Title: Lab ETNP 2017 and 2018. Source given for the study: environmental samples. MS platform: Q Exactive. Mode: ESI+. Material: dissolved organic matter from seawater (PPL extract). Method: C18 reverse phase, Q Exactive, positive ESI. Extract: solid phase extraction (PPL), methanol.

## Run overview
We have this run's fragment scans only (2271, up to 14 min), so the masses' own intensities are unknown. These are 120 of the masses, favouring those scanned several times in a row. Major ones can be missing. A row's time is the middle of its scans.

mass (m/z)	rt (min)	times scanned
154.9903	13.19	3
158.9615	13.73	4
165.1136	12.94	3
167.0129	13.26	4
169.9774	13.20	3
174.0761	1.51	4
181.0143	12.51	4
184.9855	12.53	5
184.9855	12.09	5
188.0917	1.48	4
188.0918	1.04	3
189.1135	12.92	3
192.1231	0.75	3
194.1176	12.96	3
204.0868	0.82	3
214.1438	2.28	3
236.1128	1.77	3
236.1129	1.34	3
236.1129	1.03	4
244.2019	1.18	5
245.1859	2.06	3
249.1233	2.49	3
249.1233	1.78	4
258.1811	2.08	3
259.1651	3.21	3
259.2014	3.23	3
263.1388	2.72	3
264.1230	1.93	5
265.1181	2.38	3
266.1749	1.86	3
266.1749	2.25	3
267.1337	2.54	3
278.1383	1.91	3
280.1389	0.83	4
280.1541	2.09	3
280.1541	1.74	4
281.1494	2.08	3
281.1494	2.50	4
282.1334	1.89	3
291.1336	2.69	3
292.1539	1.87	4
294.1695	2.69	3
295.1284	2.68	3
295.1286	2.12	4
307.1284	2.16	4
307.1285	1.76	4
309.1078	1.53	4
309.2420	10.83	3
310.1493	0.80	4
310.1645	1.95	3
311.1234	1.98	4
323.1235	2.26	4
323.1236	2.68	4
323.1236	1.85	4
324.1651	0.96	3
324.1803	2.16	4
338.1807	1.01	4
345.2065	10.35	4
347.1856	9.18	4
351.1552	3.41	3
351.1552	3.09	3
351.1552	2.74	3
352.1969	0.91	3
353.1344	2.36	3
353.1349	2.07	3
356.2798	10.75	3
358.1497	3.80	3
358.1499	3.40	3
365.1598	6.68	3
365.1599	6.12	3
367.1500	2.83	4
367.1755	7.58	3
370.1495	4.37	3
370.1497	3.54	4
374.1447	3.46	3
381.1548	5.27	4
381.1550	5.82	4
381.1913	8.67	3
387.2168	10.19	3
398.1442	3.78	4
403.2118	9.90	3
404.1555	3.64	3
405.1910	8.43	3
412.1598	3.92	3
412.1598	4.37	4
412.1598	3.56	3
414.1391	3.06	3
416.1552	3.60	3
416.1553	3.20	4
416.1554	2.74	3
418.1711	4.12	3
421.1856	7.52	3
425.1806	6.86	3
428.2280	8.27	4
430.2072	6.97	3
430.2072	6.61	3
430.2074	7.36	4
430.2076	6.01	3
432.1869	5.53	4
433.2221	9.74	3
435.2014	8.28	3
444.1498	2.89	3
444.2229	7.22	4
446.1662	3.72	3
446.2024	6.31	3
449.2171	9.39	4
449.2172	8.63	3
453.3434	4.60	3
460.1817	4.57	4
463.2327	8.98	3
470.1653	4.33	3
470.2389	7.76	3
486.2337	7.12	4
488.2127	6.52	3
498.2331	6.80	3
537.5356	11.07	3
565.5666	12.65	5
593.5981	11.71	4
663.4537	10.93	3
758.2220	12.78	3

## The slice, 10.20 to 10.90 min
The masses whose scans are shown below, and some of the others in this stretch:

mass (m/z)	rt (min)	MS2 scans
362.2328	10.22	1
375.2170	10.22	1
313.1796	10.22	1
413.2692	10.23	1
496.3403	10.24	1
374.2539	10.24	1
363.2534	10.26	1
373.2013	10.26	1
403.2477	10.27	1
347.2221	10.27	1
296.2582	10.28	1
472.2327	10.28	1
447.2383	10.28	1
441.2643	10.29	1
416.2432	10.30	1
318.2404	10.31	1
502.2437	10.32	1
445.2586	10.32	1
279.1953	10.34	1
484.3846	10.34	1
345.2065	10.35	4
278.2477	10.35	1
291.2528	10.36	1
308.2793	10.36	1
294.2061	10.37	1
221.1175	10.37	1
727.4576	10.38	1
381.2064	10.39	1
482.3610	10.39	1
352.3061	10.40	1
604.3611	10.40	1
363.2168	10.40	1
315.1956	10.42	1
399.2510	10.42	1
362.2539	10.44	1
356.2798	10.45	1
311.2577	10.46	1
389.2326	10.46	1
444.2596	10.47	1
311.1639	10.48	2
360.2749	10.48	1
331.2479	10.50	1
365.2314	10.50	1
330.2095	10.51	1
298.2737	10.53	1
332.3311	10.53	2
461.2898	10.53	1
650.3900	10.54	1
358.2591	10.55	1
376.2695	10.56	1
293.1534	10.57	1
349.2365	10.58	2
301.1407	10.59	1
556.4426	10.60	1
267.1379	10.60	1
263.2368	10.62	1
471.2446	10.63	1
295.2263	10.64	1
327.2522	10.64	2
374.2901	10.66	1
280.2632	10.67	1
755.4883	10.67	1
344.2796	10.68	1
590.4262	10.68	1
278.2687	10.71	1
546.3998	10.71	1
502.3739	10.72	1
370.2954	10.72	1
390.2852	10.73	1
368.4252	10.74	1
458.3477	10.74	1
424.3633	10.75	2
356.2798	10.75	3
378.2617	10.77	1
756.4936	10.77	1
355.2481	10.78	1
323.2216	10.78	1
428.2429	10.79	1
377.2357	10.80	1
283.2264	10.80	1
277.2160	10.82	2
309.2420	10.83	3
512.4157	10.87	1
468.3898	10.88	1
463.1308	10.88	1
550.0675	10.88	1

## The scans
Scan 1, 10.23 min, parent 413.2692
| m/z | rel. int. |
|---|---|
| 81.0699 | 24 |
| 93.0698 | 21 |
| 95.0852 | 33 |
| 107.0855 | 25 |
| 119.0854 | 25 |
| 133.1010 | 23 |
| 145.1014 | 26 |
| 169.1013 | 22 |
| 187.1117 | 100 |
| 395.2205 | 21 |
Tentative composition C26H37O4+.
Peaks: 187.1117 C13H15O+; 169.1013 C13H13+; 145.1014 C11H13+; 133.1010 C10H13+; 119.0854 C9H11+; 107.0855 C8H11+; 95.0852 C7H11+; 93.0698 C7H9+; 81.0699 C6H9+

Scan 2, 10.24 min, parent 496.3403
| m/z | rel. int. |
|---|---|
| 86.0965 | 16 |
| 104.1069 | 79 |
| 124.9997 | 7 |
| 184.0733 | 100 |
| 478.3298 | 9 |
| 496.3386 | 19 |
Fragments are those of a lysophosphatidylcholine. Mass fits LPC 16:0, C24H50NO7P, as [M+H]+.
Peaks: 496.3386 C24H51NO7P+ precursor; 478.3298 C24H49NO6P+ (loss of H2O); 184.0733 C5H15NO4P+; 124.9997 C2H6O4P+; 104.1069 C5H14NO+; 86.0965 C5H12N+

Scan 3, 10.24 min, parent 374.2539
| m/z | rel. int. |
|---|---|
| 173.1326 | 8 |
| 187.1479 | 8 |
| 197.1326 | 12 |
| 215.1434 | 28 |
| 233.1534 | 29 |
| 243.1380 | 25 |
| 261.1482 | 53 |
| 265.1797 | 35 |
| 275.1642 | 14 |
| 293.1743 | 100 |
Ion C19H36NO6+, likely [M+NH4]+ of C19H32O6; structure open.
Peaks: 293.1743 C17H25O4+; 275.1642 C17H23O3+; 265.1797 C16H25O3+; 261.1482 C16H21O3+; 243.1380 C16H19O2+; 197.1326 C15H17+; 187.1479 C14H19+; 173.1326 C13H17+

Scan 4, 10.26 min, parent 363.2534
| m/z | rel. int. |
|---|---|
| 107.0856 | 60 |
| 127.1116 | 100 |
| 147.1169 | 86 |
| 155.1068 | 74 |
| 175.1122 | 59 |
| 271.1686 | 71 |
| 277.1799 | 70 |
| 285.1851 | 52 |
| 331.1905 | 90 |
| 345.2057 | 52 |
Ion C22H35O4+, likely [M+H]+ of C22H34O4; structure open.
Peaks: 285.1851 C19H25O2+; 277.1799 C17H25O3+ (loss of C5H10O); 175.1122 C12H15O+ (loss of C10H20O3); 155.1068 C9H15O2+; 147.1169 C11H15+; 127.1116 C8H15O+; 107.0856 C8H11+

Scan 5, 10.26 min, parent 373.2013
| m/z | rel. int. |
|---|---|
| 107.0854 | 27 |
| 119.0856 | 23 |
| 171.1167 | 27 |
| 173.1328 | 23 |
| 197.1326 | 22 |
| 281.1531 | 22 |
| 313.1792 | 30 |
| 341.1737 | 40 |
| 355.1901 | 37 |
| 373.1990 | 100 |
The ion is C22H29O5+.
Peaks: 373.1990 C22H29O5+ precursor; 355.1901 C22H27O4+ (loss of H2O); 341.1737 C21H25O4+ (loss of CH4O); 313.1792 C20H25O3+ (loss of C2H4O2); 281.1531 C19H21O2+ (loss of C3H8O3); 197.1326 C15H17+ (loss of C7H12O5); 173.1328 C13H17+; 171.1167 C13H15+; 119.0856 C9H11+; 107.0854 C8H11+

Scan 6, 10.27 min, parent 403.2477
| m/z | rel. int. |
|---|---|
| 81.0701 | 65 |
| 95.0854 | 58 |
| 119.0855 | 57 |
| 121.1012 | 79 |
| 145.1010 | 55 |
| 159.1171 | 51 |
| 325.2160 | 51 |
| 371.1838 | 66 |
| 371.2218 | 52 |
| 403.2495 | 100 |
Ion C24H35O5+, likely [M+H]+ of C24H34O5; structure open.
Candidates, with the chance of each: Gamabufotalin, CC12CCC(O)CC1CCC1C2C(O)CC2(C)C(c3ccc(=O)oc3)CCC12O as [M+H]+: 0.16; COC1CC2C=CC3C4CC2(C(C)=CC(C)C(C(C)O)OC1=O)C3C(O)C(C)C4O as [M+H-H2O]+: 0.04; other: 0.80
Peaks: 403.2495 C24H35O5+ precursor; 371.2218 C23H31O4+ (loss of CH4O); 325.2160 C22H29O2+ (loss of C2H6O3); 159.1171 C12H15+; 145.1010 C11H13+; 121.1012 C9H13+; 119.0855 C9H11+; 95.0854 C7H11+; 81.0701 C6H9+

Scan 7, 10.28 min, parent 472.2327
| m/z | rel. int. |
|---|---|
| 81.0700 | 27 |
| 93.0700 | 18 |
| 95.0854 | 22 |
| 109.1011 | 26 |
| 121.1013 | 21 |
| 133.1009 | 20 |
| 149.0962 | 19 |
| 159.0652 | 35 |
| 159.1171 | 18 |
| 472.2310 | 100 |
Tentative composition C26H34NO7+.
Peaks: 472.2310 C26H34NO7+ precursor; 159.1171 C12H15+; 159.0652 C7H11O4+; 149.0962 C10H13O+; 133.1009 C10H13+; 121.1013 C9H13+; 109.1011 C8H13+; 95.0854 C7H11+; 93.0700 C7H9+; 81.0700 C6H9+

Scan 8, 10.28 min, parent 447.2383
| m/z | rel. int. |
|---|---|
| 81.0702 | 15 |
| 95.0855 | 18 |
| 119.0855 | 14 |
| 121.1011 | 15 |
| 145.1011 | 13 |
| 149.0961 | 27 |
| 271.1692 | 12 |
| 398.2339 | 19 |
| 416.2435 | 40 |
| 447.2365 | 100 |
Tentative composition C25H35O7+.
Peaks: 447.2365 C25H35O7+ precursor; 271.1692 C18H23O2+ (loss of C7H12O5); 149.0961 C10H13O+; 145.1011 C11H13+; 121.1011 C9H13+; 119.0855 C9H11+; 95.0855 C7H11+; 81.0702 C6H9+

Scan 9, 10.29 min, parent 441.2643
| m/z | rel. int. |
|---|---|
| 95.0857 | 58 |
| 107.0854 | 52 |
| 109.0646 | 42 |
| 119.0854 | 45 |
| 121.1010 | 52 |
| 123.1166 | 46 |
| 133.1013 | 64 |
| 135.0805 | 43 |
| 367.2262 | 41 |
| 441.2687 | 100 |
The ion is C27H37O5+.
Peaks: 441.2687 C27H37O5+ precursor; 367.2262 C24H31O3+ (loss of C3H6O2); 135.0805 C9H11O+; 133.1013 C10H13+; 123.1166 C9H15+; 121.1010 C9H13+; 119.0854 C9H11+; 109.0646 C7H9O+; 107.0854 C8H11+; 95.0857 C7H11+

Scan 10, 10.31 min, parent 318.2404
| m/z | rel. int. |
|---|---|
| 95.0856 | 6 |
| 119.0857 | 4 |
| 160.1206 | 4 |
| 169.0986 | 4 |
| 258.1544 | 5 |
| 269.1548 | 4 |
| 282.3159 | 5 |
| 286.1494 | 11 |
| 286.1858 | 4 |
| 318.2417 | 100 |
The ion is C18H33NNaO2+. Another ion of the same compound would help confirm this.

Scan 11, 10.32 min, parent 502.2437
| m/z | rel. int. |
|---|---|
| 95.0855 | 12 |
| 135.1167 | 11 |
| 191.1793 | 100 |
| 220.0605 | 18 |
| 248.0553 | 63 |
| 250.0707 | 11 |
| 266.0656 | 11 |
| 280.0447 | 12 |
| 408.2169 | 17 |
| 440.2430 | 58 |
The ion is C27H36NO8+.
Peaks: 440.2430 C26H34NO5+ (loss of CH2O3); 408.2169 C25H30NO4+ (loss of C2H6O4); 280.0447 C12H10NO7+; 266.0656 C12H12NO6+; 250.0707 C12H12NO5+; 248.0553 C12H10NO5+; 220.0605 C11H10NO4+; 191.1793 C14H23+; 135.1167 C10H15+; 95.0855 C7H11+

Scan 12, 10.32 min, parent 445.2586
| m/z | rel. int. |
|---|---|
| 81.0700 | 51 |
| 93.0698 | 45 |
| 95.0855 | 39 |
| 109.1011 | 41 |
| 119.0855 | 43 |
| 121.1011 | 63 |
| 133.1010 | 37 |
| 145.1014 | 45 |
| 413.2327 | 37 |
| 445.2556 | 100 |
The ion is C26H37O6+.
Peaks: 445.2556 C26H37O6+ precursor; 413.2327 C25H33O5+ (loss of CH4O); 145.1014 C11H13+; 133.1010 C10H13+; 121.1011 C9H13+; 119.0855 C9H11+; 109.1011 C8H13+; 95.0855 C7H11+; 93.0698 C7H9+; 81.0700 C6H9+

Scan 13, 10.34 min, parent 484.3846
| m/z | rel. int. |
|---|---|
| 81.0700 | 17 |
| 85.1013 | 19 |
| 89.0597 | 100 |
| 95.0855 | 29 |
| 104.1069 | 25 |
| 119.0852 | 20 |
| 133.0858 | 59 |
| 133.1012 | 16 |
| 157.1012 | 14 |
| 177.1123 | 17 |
The ion is C24H54NO8+. Class: Organooxygen compounds. A better scan would help confirm this.
Peaks: 177.1123 C8H17O4+; 157.1012 C12H13+; 133.1012 C10H13+; 133.0858 C6H13O3+; 119.0852 C9H11+; 95.0855 C7H11+; 89.0597 C4H9O2+; 85.1013 C6H13+; 81.0700 C6H9+

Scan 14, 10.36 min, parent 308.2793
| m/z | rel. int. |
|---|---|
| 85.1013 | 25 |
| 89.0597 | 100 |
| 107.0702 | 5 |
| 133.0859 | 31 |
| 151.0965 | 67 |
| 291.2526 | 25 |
Tentatively 2-[2-(2-decoxyethoxy)ethoxy]ethanol, CCCCCCCCCCOCCOCCOCCO or a related isomer (C16H34O4, [M+NH4]+). Class: Organooxygen compounds.
Peaks: 291.2526 C16H35O4+ (loss of NH3); 151.0965 C6H15O4+ (loss of C10H23N); 107.0702 C4H11O3+; 85.1013 C6H13+

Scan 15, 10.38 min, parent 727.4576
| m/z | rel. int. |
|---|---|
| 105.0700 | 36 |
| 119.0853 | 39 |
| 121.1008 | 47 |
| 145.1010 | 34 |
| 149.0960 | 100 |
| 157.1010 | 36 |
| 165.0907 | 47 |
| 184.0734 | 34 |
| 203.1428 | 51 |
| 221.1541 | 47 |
Ranked ion formulas (unconfirmed): C46H63O7+ 0.51. Top candidate: [M+H]+ of C46H62O7. Assuming C46H63O7+: fragments: 221.1541 C14H21O2+, 203.1428 C14H19O+, 165.0907 C10H13O2+, 157.1010 C12H13+, 149.0960 C10H13O+, 145.1010 C11H13+, 121.1008 C9H13+, 119.0853 C9H11+, 105.0700 C8H9+.

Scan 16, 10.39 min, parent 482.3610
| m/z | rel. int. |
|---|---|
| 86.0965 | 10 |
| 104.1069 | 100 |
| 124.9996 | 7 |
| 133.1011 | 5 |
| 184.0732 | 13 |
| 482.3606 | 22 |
Probably LPC O-16:0, C24H52NO6P, as [M+H]+.
Peaks: 482.3606 C24H53NO6P+ precursor; 184.0732 C5H15NO4P+; 133.1011 C10H13+; 124.9996 C2H6O4P+; 104.1069 C5H14NO+; 86.0965 C5H12N+

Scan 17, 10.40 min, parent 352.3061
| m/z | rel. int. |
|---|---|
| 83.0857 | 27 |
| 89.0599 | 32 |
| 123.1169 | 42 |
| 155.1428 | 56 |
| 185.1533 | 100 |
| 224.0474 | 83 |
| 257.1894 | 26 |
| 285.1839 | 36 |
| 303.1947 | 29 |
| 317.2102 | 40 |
Ion C18H42NO5+, likely [M+NH4]+ of C18H38O5; structure open. Class: Organooxygen compounds. A better scan would help confirm this.
Candidates for C18H38O5 [M+NH4]+, with the chance of each: 2-[2-[2-(2-decoxyethoxy)ethoxy]ethoxy]ethanol, CCCCCCCCCCOCCOCCOCCOCCO: 0.33; 2-[2-[2-[2-(8-methylnonoxy)ethoxy]ethoxy]ethoxy]ethanol, CC(C)CCCCCCCOCCOCCOCCOCCO: 0.04; other: 0.63
Peaks: 185.1533 C11H21O2+; 155.1428 C10H19O+; 123.1169 C9H15+; 83.0857 C6H11+

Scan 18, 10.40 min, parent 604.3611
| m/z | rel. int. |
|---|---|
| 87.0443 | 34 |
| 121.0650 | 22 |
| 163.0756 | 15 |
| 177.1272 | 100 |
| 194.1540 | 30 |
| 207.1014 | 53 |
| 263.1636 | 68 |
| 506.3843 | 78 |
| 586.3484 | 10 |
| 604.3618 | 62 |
Ranked ion formulas (unconfirmed): C30H55NO9P+ 0.89. Top candidate: [M+H]+ of C30H54NO9P. Assuming C30H55NO9P+: assigned ions: 586.3484 C30H53NO8P+, 506.3843 C30H52NO5+, 263.1636 C16H23O3+, 207.1014 C12H15O3+, 194.1540 C12H20NO+, 177.1272 C12H17O+, 163.0756 C10H11O2+, 121.0650 C8H9O+, 87.0443 C4H7O2+. Precursor loses H3PO4 to 506.3843.

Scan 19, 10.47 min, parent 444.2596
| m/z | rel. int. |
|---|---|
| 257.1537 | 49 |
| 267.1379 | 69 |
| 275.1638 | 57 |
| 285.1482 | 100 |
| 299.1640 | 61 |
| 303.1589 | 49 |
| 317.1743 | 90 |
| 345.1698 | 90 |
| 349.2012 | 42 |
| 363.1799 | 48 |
Ion C22H38NO8+, likely [M+NH4]+ of C22H34O8; structure open.
Peaks: 363.1799 C20H27O6+; 349.2012 C20H29O5+; 345.1698 C20H25O5+; 317.1743 C19H25O4+; 299.1640 C19H23O3+

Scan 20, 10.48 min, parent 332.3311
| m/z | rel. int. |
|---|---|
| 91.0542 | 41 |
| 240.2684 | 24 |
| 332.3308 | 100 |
Tentatively Benzyl-dimethyl-tetradecylammonium, CCCCCCCCCCCCCC[N+](C)(C)Cc1ccccc1 or a related isomer (C23H42N, [M]+). Class: Benzene and substituted derivatives.
Candidates for C23H42N [M]+, with the chance of each: Benzyl-dimethyl-tetradecylammonium, CCCCCCCCCCCCCC[N+](C)(C)Cc1ccccc1: 0.32; other: 0.68
Peaks: 332.3308 C23H42N+ precursor; 240.2684 C16H34N+ (loss of C7H8); 91.0542 C7H7+

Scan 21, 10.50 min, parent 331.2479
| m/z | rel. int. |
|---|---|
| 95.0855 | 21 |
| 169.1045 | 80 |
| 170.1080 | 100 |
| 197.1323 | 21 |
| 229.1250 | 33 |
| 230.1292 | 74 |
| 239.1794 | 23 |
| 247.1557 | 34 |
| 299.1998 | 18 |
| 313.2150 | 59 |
The ion is C18H35O5+. A better scan would help confirm this. Much of the strong signal is not assigned to this ion.

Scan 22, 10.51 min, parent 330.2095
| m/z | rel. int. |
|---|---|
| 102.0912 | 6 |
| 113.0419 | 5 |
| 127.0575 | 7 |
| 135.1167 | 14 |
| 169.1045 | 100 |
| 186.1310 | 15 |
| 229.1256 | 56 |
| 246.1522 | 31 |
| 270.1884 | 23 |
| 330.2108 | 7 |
Ion C17H32NO3S+, likely [M+H]+ of C17H31NO3S; structure open. Class: Carboxylic acids and derivatives.
Peaks: 330.2108 C17H32NO3S+ precursor; 270.1884 C15H28NOS+ (loss of C2H4O2); 246.1522 C12H24NO2S+ (loss of C5H8O); 229.1256 C12H21O2S+ (loss of C5H11NO); 186.1310 C10H20NS+ (loss of C7H12O3); 169.1045 C10H17S+ (loss of C7H15NO3); 135.1167 C10H15+ (loss of C7H17NO3S); 127.0575 C7H11S+; 113.0419 C6H9S+; 102.0912 C5H12NO+

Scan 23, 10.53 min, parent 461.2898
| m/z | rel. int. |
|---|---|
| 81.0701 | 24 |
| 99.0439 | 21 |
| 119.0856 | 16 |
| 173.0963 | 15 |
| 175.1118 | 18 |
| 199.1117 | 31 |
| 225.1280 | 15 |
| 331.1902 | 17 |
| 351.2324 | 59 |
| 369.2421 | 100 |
Ion C27H41O6+, likely [M+H]+ of C27H40O6; structure open.
Peaks: 369.2421 C24H33O3+ (loss of C3H8O3); 351.2324 C24H31O2+; 331.1902 C20H27O4+ (loss of C7H14O2); 225.1280 C16H17O+; 199.1117 C14H15O+; 175.1118 C12H15O+; 173.0963 C12H13O+; 119.0856 C9H11+; 99.0439 C5H7O2+; 81.0701 C6H9+

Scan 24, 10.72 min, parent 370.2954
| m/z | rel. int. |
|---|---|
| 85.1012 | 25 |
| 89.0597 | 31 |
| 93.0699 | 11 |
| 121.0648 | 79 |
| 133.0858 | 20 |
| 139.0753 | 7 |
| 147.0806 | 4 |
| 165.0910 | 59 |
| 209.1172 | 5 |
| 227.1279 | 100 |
Ion C21H40NO4+, likely [M+NH4]+ of C21H36O4; structure open. Class: Phenol ethers.
Candidates for C21H36O4 [M+NH4]+, with the chance of each: CCCCCCC(C)(C)c1ccc(OCCOCCOCCO)cc1: 0.29; other: 0.71
Peaks: 227.1279 C12H19O4+ (loss of C9H21N); 165.0910 C10H13O2+; 147.0806 C10H11O+; 139.0753 C8H11O2+; 121.0648 C8H9O+; 93.0699 C7H9+; 85.1012 C6H13+

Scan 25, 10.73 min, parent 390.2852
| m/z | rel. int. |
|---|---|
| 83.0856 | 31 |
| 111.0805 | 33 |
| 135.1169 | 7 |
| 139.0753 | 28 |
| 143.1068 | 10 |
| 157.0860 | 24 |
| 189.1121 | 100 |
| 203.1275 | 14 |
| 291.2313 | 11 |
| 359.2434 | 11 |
Ion C20H40NO6+, likely [M+NH4]+ of C20H36O6; structure open.
Peaks: 359.2434 C19H35O6+ (loss of CH5N); 291.2313 C19H31O2+; 203.1275 C10H19O4+ (loss of C10H21NO2); 189.1121 C9H17O4+; 157.0860 C8H13O3+; 143.1068 C8H15O2+; 139.0753 C8H11O2+; 135.1169 C10H15+; 111.0805 C7H11O+; 83.0856 C6H11+

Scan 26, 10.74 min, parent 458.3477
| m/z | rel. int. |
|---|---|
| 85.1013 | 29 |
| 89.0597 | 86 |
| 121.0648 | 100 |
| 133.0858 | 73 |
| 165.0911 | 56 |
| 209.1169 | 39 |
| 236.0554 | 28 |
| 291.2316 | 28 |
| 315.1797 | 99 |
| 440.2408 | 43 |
Ion C25H48NO6+, likely [M+NH4]+ of C25H44O6; structure open. Class: Benzene and substituted derivatives.
Candidates for C25H44O6 [M+NH4]+, with the chance of each: CCCCCCC(C)(C)c1ccc(OCCOCCOCCOCCOCCO)cc1: 0.28; CCCCCCCCCc1ccc(OCCOCCOCCOCCOCCO)cc1: 0.14; other: 0.58
Peaks: 315.1797 C16H27O6+ (loss of C9H21N); 209.1169 C12H17O3+; 165.0911 C10H13O2+; 121.0648 C8H9O+; 85.1013 C6H13+

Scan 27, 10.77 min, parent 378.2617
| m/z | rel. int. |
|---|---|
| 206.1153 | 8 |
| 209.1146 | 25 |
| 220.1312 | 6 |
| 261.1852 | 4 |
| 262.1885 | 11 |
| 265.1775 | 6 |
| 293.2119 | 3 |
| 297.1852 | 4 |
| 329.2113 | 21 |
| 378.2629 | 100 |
Tentative composition C20H37NNaO4+.
Peaks: 378.2629 C20H37NNaO4+ precursor; 293.2119 C18H29O3+; 265.1775 C14H26NaO3+ (loss of C6H11NO); 261.1852 C17H25O2+; 220.1312 C11H19NNaO2+ (loss of C9H18O2); 209.1146 C10H18NaO3+ (loss of C10H19NO); 206.1153 C10H17NNaO2+ (loss of C10H20O2)

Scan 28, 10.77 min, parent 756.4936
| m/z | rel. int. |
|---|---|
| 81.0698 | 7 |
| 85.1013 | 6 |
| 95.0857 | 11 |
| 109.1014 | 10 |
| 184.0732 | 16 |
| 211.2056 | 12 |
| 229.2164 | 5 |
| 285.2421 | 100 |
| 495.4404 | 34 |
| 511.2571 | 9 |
[M+NH4]+ of SQDG 14:0_14:0, C37H70O12S (rule-based lipid annotation).
Peaks: 511.2571 C23H43O10S+; 495.4404 C31H59O4+; 285.2421 C17H33O3+; 229.2164 C14H29O2+; 211.2056 C14H27O+; 109.1014 C8H13+; 95.0857 C7H11+; 85.1013 C6H13+; 81.0698 C6H9+

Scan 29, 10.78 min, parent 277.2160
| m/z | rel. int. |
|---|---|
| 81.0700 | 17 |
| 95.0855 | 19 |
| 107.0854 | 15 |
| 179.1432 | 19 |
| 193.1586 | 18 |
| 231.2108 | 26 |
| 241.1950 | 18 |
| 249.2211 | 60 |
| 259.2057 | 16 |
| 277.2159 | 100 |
The ion is C18H29O2+.
Peaks: 277.2159 C18H29O2+ precursor; 259.2057 C18H27O+ (loss of H2O); 249.2211 C17H29O+ (loss of CO); 241.1950 C18H25+ (loss of 2 H2O); 231.2108 C17H27+ (loss of CH2O2); 193.1586 C13H21O+ (loss of C5H8O); 179.1432 C12H19O+ (loss of C6H10O); 107.0854 C8H11+ (loss of C10H18O2); 95.0855 C7H11+ (loss of C11H18O2); 81.0700 C6H9+ (loss of C12H20O2)

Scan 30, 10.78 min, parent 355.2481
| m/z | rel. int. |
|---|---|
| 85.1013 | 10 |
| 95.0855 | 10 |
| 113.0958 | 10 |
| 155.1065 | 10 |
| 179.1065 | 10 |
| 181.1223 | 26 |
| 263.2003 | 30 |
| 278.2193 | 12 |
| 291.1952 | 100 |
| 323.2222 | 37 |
Ion C20H35O5+, likely [M+H]+ of C20H34O5; structure open.
Peaks: 323.2222 C19H31O4+ (loss of CH4O); 291.1952 C18H27O3+; 263.2003 C17H27O2+ (loss of C3H8O3); 181.1223 C11H17O2+ (loss of C9H18O3); 179.1065 C11H15O2+ (loss of C9H20O3); 155.1065 C9H15O2+; 113.0958 C7H13O+; 95.0855 C7H11+; 85.1013 C6H13+

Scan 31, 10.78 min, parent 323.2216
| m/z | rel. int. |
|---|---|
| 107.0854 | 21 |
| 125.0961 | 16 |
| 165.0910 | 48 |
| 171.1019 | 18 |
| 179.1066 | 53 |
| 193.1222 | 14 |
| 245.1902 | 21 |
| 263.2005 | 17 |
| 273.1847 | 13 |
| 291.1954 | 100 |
The ion is C19H31O4+.
Peaks: 291.1954 C18H27O3+ (loss of CH4O); 273.1847 C18H25O2+; 263.2005 C17H27O2+ (loss of C2H4O2); 245.1902 C17H25O+ (loss of C2H6O3); 193.1222 C12H17O2+ (loss of C7H14O2); 179.1066 C11H15O2+ (loss of C8H16O2); 171.1019 C9H15O3+ (loss of C10H16O); 165.0910 C10H13O2+ (loss of C9H18O2); 125.0961 C8H13O+ (loss of C11H18O3); 107.0854 C8H11+

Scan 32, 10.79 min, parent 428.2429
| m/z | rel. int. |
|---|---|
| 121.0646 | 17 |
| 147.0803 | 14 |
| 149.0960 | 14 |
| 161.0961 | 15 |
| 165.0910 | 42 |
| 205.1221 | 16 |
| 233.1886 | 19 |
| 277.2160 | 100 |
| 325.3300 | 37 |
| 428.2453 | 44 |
Tentative composition C25H34NO5+.
Peaks: 428.2453 C25H34NO5+ precursor; 277.2160 C18H29O2+ (loss of C7H5NO3); 205.1221 C13H17O2+; 165.0910 C10H13O2+; 161.0961 C11H13O+; 149.0960 C10H13O+; 147.0803 C10H11O+; 121.0646 C8H9O+

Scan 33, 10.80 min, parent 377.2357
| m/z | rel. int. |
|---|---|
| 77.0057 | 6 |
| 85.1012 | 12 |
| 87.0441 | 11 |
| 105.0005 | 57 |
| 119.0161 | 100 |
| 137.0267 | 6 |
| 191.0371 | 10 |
Ion C19H37O5S+, likely [M+H]+ of C19H36O5S; structure open. Class: Carboxylic acids and derivatives.
Peaks: 191.0371 C7H11O4S+ (loss of C12H26O); 137.0267 C4H9O3S+; 119.0161 C4H7O2S+; 105.0005 C3H5O2S+; 87.0441 C4H7O2+; 85.1012 C6H13+; 77.0057 C2H5OS+

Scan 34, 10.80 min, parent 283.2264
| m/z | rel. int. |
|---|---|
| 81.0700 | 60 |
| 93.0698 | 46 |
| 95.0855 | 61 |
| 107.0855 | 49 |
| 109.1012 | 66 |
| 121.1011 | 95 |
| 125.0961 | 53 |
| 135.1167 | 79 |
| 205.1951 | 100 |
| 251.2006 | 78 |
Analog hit: FA 16:1 methyl ester | [M+H]+ | delta +13.9793 | +O -H2. Likely C17H30O3, observed as [M+H]+. The scaffold is a hypothesis.
Peaks: 251.2006 C16H27O2+ (loss of CH4O); 135.1167 C10H15+ (loss of C7H16O3); 125.0961 C8H13O+ (loss of C9H18O2); 121.1011 C9H13+ (loss of C8H18O3); 109.1012 C8H13+ (loss of C9H18O3); 107.0855 C8H11+ (loss of C9H20O3); 95.0855 C7H11+ (loss of C10H20O3); 93.0698 C7H9+ (loss of C10H22O3); 81.0700 C6H9+

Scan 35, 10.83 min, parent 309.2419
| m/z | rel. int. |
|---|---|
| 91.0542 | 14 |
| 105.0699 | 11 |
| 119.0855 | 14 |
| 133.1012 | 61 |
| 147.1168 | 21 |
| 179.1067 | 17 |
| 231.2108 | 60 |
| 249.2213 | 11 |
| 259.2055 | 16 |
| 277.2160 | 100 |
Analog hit: Methyl jasmonate | CCC=CCC1C(=O)CCC1CC(=O)OC | [M+H]+ | delta +84.0939 | +C6H12. Ion C19H33O3+, neutral C19H32O3. The link is tentative.
Peaks: 277.2160 C18H29O2+ (loss of CH4O); 259.2055 C18H27O+; 249.2213 C17H29O+ (loss of C2H4O2); 231.2108 C17H27+ (loss of C2H6O3); 147.1168 C11H15+ (loss of C8H18O3); 133.1012 C10H13+ (loss of C9H20O3); 119.0855 C9H11+ (loss of C10H22O3); 105.0699 C8H9+; 91.0542 C7H7+

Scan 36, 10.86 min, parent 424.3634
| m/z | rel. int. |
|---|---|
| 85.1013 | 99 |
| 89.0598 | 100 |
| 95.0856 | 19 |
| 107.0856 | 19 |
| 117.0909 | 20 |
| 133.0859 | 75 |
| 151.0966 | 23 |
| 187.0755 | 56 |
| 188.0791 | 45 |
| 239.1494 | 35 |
Tentatively CCCCCCC(C)CCCCOCCOCCOCCOCCOCCO or a related isomer (C22H46O6, [M+NH4]+). Class: Organooxygen compounds.
Peaks: 239.1494 C10H23O6+ (loss of C12H27N); 151.0966 C6H15O4+; 117.0909 C6H13O2+; 107.0856 C8H11+; 95.0856 C7H11+; 85.1013 C6H13+

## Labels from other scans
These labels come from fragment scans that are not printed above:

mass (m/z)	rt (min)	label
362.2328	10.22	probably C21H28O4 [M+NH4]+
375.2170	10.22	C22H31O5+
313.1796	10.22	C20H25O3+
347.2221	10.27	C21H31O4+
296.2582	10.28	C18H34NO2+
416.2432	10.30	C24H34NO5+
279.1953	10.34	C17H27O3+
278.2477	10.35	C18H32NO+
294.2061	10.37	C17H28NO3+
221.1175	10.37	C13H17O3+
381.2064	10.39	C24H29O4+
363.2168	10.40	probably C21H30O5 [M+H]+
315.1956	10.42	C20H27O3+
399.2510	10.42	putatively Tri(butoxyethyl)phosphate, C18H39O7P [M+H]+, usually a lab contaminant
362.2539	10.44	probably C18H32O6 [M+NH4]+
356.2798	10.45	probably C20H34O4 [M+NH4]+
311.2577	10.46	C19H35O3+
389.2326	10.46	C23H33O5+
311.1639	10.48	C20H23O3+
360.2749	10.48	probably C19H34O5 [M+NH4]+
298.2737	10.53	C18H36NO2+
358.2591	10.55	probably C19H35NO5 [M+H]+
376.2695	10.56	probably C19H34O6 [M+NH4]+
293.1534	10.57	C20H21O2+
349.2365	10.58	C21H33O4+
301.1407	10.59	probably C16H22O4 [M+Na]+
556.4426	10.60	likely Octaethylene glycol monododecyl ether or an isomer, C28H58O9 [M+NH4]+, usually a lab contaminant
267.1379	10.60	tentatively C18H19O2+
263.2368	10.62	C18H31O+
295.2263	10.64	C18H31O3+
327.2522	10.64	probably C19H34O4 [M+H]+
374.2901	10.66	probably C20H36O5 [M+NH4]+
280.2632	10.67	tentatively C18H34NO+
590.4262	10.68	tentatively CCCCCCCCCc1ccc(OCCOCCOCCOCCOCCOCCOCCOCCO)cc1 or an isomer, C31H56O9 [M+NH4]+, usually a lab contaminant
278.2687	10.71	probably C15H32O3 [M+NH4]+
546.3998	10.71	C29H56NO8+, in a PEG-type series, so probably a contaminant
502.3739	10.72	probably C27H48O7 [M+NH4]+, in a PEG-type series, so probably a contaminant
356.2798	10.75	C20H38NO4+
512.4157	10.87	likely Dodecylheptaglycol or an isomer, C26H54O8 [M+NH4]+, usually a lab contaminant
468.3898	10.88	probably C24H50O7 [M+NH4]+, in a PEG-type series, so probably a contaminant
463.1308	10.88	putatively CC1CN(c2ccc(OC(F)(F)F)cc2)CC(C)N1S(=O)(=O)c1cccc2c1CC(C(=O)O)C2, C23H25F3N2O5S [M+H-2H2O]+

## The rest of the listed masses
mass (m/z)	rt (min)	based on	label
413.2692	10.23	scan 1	tentatively C26H37O4+
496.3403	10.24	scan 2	LPC 16:0, C24H50NO7P [M+H]+
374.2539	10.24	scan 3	probably C19H32O6 [M+NH4]+
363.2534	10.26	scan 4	probably C22H34O4 [M+H]+
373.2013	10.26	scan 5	C22H29O5+
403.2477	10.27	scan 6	probably C24H34O5 [M+H]+
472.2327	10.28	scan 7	tentatively C26H34NO7+
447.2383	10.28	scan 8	tentatively C25H35O7+
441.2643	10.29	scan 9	C27H37O5+
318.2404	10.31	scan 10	probably C18H33NNaO2+
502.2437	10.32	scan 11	C27H36NO8+
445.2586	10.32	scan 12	C26H37O6+
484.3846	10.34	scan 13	probably C24H54NO8+
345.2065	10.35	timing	probably [M+H-H2O]+ of the molecule that gives 363.2168 (C21H30O5)
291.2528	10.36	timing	probably [M+H]+ of the molecule that gives 308.2793 (tentatively 2-[2-(2-decoxyethoxy)ethoxy]ethanol or an isomer), usually a lab contaminant
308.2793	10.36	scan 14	tentatively 2-[2-(2-decoxyethoxy)ethoxy]ethanol or an isomer, C16H34O4 [M+NH4]+, usually a lab contaminant
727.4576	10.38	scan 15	unassigned
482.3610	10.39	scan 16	likely LPC O-16:0, C24H52NO6P [M+H]+
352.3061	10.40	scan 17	probably C18H38O5 [M+NH4]+
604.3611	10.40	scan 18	unassigned
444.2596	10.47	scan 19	probably C22H34O8 [M+NH4]+
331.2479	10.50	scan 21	probably C18H35O5+ (the spectrum may be mixed)
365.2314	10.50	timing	probably [M+Na]+ of the molecule that gives 360.2749 (C19H34O5)
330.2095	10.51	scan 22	probably C17H31NO3S [M+H]+
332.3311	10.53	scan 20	tentatively Benzyl-dimethyl-tetradecylammonium or an isomer, C23H42N [M]+, usually a lab contaminant
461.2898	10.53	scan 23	probably C27H40O6 [M+H]+
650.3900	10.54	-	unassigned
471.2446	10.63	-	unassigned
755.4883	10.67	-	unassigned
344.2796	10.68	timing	probably [M+NH4]+ of the molecule that gives 327.2522 (C19H34O4)
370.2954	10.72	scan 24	probably C21H36O4 [M+NH4]+, in a PEG-type series, so probably a contaminant
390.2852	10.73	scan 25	probably C20H36O6 [M+NH4]+
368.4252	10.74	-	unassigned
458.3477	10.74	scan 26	probably C25H44O6 [M+NH4]+, in a PEG-type series, so probably a contaminant
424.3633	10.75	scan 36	tentatively CCCCCCC(C)CCCCOCCOCCOCCOCCOCCO or an isomer, C22H46O6 [M+NH4]+, usually a lab contaminant
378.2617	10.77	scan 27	tentatively C20H37NNaO4+
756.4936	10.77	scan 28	SQDG 14:0_14:0, C37H70O12S [M+NH4]+
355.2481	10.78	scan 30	probably C20H34O5 [M+H]+
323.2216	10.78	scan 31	C19H31O4+
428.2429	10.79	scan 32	tentatively C25H34NO5+
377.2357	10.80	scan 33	probably C19H36O5S [M+H]+
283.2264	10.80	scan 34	probably C17H30O3 [M+H]+
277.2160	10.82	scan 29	C18H29O2+
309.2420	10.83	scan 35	probably C19H32O3 [M+H]+
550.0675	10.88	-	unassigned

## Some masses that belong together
- At 10.36 min, 2 masses probably come from one molecule, tentatively 2-[2-(2-decoxyethoxy)ethoxy]ethanol or an isomer (C16H34O4), usually a lab contaminant: 308.2793 [M+NH4]+ and 291.2528 [M+H]+.
- At 10.40 min, 2 masses probably come from one molecule, C21H30O5: 363.2168 [M+H]+ and 345.2065 [M+H-H2O]+.
- At 10.48 min, 2 masses probably come from one molecule, C19H34O5: 360.2749 [M+NH4]+ and 365.2314 [M+Na]+.
- At 10.64 min, 2 masses probably come from one molecule, C19H34O4: 327.2522 [M+H]+ and 344.2796 [M+NH4]+.